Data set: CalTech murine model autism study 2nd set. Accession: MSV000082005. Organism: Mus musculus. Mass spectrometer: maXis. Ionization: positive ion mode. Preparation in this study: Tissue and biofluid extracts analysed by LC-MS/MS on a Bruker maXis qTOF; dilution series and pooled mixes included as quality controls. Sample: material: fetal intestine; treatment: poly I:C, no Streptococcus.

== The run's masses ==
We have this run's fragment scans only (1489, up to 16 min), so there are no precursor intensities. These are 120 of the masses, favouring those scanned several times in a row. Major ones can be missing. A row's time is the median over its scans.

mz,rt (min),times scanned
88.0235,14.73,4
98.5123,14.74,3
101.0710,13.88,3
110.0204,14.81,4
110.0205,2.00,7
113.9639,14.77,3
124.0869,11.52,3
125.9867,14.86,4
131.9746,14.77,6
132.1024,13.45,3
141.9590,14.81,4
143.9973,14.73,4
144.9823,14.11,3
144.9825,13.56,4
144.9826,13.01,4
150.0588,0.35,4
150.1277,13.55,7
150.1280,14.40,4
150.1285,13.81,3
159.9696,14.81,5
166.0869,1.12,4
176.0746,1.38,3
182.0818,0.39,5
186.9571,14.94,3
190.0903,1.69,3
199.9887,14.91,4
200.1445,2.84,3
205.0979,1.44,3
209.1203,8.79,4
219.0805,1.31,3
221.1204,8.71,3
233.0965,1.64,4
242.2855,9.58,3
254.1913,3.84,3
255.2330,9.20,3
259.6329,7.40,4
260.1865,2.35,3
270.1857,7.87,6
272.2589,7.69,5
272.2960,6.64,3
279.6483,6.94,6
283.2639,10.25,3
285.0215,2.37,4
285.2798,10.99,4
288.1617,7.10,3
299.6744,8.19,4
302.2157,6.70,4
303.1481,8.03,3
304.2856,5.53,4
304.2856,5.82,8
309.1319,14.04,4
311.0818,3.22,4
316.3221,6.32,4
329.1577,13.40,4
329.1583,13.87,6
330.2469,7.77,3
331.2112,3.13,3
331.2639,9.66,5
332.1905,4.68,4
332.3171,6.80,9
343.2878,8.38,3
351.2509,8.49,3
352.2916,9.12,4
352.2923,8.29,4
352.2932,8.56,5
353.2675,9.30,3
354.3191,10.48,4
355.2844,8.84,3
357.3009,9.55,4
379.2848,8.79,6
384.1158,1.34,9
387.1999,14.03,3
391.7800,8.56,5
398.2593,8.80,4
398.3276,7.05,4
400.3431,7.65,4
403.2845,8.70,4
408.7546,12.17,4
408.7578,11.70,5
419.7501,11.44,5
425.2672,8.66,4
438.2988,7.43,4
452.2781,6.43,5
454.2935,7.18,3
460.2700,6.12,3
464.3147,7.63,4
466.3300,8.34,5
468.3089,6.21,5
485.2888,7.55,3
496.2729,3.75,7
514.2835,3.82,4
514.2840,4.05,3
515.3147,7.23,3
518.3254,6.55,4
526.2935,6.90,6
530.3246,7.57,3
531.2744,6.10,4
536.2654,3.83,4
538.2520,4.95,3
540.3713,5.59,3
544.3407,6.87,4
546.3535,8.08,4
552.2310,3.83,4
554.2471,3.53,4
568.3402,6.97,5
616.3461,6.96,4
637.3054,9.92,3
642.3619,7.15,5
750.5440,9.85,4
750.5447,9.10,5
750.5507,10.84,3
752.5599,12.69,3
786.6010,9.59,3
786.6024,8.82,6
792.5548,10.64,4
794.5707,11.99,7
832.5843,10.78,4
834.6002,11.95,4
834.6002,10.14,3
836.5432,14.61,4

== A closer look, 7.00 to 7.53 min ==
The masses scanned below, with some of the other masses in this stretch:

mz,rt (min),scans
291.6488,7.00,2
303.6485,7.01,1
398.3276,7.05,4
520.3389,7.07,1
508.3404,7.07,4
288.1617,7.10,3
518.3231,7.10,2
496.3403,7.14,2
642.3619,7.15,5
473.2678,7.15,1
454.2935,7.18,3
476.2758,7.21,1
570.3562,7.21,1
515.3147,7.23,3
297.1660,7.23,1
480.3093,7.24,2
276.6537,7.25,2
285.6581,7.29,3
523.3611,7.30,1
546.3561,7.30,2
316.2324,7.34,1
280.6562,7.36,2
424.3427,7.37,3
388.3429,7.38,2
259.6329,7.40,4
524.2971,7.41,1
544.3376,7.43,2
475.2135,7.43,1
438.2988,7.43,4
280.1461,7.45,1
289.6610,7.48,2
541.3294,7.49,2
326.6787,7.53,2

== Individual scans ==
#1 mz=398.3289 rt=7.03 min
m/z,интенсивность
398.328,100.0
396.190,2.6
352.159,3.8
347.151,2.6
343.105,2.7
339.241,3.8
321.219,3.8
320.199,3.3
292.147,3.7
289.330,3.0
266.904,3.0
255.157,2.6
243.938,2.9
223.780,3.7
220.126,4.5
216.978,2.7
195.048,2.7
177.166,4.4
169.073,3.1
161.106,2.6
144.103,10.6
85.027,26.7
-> Ion formula C23H44NO4+; adduct and structure open. A better scan would help confirm this.

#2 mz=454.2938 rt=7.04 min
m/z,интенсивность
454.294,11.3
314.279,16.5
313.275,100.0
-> LPE 16:0, C21H44NO7P, [M+H]+; lysophosphatidylethanolamine by its class-specific fragments. Branching and the place of the chain on the backbone are not determined.
Peaks: m/z 313.275 C19H37O3+; m/z 454.294 precursor

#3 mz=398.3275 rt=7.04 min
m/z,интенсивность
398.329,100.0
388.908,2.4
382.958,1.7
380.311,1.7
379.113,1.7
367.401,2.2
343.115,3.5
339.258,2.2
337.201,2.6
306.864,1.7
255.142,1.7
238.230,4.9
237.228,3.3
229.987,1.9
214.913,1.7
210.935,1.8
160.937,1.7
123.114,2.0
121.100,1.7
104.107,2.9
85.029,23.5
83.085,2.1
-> Ion formula C23H44NO4+; adduct and structure open. Likely class: Fatty Acyls.
Peaks: m/z 83.085 C6H11+; m/z 85.029 C4H5O2+; m/z 104.107 C5H14NO+; m/z 398.329 precursor

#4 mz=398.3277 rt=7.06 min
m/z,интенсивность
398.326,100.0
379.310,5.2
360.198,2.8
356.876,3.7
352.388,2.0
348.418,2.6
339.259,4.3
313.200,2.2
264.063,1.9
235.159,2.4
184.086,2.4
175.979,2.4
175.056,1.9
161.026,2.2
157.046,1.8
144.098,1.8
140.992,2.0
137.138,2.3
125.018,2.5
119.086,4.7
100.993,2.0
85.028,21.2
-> Best ion formula, uncertain: C23H44NO4+.
Peaks: m/z 85.028 C4H5O2+; m/z 119.086 C9H11+; m/z 379.310 C23H41NO3+•; m/z 398.326 precursor

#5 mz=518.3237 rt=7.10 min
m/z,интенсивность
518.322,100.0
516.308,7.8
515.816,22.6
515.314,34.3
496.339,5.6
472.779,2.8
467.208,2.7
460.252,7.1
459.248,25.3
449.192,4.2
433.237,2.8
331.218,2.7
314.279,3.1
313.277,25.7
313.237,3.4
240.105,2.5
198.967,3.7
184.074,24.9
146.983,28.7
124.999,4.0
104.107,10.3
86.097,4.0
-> Ion formula C24H50NNaO7P+; adduct and structure open.

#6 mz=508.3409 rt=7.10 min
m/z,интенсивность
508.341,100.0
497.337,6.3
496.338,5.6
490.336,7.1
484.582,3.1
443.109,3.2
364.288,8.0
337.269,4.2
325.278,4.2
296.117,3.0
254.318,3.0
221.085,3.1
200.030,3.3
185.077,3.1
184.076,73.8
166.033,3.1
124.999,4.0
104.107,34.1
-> Likely the lipid LPC 17:1 (C25H50NO7P, [M+H]+).
Peaks: m/z 104.107 C5H14NO+; m/z 184.076 C12H10NO+; m/z 508.341 precursor

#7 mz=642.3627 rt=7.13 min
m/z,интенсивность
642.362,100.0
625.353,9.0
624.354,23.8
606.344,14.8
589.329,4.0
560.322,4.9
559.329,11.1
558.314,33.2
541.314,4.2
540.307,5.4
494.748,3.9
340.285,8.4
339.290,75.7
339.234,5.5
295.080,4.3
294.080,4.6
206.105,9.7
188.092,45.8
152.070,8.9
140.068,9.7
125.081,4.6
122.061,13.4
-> Precursor loses H2O to 624.354. Small ions: 122.061 C7H8NO+.

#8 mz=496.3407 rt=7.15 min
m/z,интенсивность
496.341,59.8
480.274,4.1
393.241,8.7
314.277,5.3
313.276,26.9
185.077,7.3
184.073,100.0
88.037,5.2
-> Ion formula C24H51NO7P+; adduct and structure open. A better scan would help confirm this.
Peaks: m/z 184.073 C5H15NO4P+; m/z 313.276 C22H35N+•; m/z 393.241 C19H38O6P+; m/z 496.341 precursor

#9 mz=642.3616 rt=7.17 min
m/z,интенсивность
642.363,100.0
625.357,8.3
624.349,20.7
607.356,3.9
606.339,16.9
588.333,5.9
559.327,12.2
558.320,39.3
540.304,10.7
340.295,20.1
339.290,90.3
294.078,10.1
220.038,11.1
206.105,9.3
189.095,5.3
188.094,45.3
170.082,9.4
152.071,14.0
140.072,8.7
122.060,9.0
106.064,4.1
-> Small ions: 170.082 C8H12NO3+, 152.071 C8H10NO2+.

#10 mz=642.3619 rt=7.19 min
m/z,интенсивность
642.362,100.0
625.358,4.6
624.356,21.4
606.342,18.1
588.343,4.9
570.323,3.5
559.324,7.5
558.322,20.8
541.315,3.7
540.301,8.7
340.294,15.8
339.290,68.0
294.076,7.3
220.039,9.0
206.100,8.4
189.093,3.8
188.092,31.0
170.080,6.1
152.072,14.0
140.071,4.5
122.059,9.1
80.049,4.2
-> Precursor loses 2 H2O to 606.342. Small ions: 140.071 C7H10NO2+, 80.049 C5H6N+.

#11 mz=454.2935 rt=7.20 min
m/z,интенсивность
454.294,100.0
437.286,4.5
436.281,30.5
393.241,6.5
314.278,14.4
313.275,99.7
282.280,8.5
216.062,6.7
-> Level 3: LPE 16:0 | C21H44NO7P | [M+H]+.
Peaks: m/z 282.280 C18H36NO+; m/z 313.275 C19H37O3+; m/z 393.241 C19H38O6P+ (C2H7NO lost); m/z 436.281 C21H43NO6P+ (H2O lost); m/z 454.294 precursor

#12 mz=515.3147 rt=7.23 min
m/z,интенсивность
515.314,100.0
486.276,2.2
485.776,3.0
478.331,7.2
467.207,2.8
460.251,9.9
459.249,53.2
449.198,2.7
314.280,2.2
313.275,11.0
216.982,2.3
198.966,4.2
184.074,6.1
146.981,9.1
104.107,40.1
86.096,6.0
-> Small ions: 104.107 C5H14NO+, 86.096 C5H12N+. Often a marker: 104.107 (choline); isomers are possible.

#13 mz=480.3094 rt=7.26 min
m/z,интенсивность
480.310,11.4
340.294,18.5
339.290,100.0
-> LPE 18:1, C23H46NO7P, [M+H]+; lysophosphatidylethanolamine by its class-specific fragments. The chain is known only by its carbons and double bonds.
Peaks: m/z 339.290 C21H39O3+; m/z 480.310 precursor

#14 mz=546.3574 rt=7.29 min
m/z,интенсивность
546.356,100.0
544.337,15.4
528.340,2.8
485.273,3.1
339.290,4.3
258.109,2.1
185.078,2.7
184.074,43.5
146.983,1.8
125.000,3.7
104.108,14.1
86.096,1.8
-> Tentatively the lipid LPC 20:3 (C28H52NO7P, [M+H]+). A better scan would help confirm this.
Peaks: m/z 86.096 C5H12N+; m/z 104.108 C5H14NO+; m/z 125.000 C2H6O4P+; m/z 184.074 C5H15NO4P+; m/z 339.290 C21H39O3+; m/z 546.356 precursor

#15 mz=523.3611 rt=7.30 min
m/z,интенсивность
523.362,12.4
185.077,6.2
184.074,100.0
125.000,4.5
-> Ion formula C26H53NO7P+; adduct and structure open. Likely class: Glycerophospholipids. What was isolated is the M+1 isotope of that ion.

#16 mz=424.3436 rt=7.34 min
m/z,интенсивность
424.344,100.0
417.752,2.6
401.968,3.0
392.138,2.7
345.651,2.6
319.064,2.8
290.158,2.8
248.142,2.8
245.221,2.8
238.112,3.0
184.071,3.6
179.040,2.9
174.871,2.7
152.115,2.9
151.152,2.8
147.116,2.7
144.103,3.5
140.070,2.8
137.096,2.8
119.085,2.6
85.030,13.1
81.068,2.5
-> Ion formula C25H46NO4+; adduct and structure open. A better scan would help confirm this.

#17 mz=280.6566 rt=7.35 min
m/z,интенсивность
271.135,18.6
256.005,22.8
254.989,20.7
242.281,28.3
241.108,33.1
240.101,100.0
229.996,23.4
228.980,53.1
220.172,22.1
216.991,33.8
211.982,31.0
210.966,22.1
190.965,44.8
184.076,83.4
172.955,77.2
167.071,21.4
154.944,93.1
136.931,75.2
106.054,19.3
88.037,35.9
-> Likely inorganic or metal-containing ion. A better scan would help confirm this.

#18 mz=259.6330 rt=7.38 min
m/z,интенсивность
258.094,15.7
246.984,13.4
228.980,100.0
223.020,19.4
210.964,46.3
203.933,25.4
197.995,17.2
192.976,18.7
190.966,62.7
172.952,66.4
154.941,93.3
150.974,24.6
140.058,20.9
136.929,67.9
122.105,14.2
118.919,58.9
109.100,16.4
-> Likely inorganic or metal-containing ion.

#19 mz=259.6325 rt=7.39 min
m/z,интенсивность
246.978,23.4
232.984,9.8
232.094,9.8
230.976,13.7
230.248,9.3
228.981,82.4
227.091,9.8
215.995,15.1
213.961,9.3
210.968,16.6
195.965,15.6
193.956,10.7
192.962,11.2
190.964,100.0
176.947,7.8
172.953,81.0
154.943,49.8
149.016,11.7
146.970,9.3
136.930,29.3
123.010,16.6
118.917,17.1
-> Likely inorganic or metal-containing ion.

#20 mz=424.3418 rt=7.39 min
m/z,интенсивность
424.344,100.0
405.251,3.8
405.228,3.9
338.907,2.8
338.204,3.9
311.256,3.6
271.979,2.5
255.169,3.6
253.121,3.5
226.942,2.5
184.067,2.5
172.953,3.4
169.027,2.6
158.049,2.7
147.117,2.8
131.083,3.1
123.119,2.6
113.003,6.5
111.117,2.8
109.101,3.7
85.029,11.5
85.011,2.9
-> Best ion formula, uncertain: C25H46NO4+.

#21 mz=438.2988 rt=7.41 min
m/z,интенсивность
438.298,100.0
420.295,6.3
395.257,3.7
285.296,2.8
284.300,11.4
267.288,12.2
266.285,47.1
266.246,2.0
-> C21H45NO6P+; most likely C21H44NO6P as [M+H]+. No structure assigned. A better scan would help confirm this.
Peaks: m/z 266.285 C18H36N+; m/z 395.257 C19H40O6P+ (C2H5N lost); m/z 438.298 precursor

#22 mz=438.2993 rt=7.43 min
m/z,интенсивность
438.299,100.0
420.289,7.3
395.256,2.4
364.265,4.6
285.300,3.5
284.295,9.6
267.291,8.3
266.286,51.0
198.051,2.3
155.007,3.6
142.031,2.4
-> C21H45NO6P+; most likely C21H44NO6P as [M+H]+. No structure assigned. A better scan would help confirm this.
Peaks: m/z 266.286 C18H36N+; m/z 284.295 C18H38NO+; m/z 395.256 C19H40O6P+ (C2H5N lost); m/z 420.289 C21H43NO5P+ (H2O lost); m/z 438.299 precursor

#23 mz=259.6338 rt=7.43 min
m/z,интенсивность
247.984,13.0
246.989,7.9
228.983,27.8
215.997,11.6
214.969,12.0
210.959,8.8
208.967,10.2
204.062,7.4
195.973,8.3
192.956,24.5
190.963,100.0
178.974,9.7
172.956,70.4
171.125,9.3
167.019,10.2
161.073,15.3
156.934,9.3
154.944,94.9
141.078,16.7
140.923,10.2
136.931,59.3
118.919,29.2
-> Likely inorganic or metal-containing ion.

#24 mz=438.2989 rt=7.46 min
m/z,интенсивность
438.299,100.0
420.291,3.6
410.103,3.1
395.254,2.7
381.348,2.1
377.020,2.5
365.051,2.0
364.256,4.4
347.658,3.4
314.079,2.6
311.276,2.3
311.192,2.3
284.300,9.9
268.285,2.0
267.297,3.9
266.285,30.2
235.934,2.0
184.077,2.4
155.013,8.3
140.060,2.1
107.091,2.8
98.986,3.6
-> Tentatively the lipid LPE O-16:1 (C21H44NO6P, [M+H]+).

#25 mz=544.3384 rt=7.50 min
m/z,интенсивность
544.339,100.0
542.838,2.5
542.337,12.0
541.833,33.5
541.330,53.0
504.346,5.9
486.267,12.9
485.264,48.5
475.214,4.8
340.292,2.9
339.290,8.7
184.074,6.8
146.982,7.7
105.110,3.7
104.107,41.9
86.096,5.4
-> Ion formula C26H52NNaO7P+; adduct and structure open. Likely class: Glycerophospholipids.
Peaks: m/z 86.096 C5H12N+; m/z 104.107 C5H14NO+; m/z 146.982 C2H5NaO4P+; m/z 339.290 C21H39O3+; m/z 485.264 C23H43NaO7P+ (C3H9N lost); m/z 504.346 C26H51NO6P+ (HNaO lost); m/z 544.339 precursor

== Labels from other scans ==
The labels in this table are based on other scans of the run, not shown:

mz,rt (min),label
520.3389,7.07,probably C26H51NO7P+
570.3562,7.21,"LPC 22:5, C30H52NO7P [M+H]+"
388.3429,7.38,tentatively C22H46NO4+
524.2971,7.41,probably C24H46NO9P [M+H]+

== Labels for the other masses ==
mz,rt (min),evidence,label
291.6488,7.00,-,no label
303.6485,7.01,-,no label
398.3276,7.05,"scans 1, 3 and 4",probably C23H44NO4+
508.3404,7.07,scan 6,"likely LPC 17:1, C25H50NO7P [M+H]+"
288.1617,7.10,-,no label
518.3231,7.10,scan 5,probably C24H50NNaO7P+
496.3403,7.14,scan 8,probably C24H51NO7P+
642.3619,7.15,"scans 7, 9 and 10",no label
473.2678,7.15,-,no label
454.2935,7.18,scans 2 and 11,"LPE 16:0, C21H44NO7P [M+H]+"
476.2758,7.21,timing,probably [M+Na]+ of the molecule that gives 454.2935 (LPE 16:0)
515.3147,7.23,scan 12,no label
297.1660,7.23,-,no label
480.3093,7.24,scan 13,"LPE 18:1, C23H46NO7P [M+H]+"
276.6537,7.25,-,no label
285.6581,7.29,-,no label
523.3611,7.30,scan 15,perhaps an isotope peak of C26H53NO7P+
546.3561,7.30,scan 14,"tentatively LPC 20:3, C28H52NO7P [M+H]+"
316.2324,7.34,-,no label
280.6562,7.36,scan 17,probably an inorganic or metal-containing ion
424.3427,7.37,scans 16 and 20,probably C25H46NO4+
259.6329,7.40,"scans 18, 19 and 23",probably an inorganic or metal-containing ion
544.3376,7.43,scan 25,C26H52NNaO7P+
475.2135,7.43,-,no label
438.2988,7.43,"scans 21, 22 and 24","tentatively LPE O-16:1, C21H44NO6P [M+H]+"
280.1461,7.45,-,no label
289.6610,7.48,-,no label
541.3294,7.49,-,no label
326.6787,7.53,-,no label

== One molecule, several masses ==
- At 7.18 min, 2 masses probably come from one molecule, LPE 16:0 (C21H44NO7P): 454.2935 [M+H]+ and 476.2758 [M+Na]+.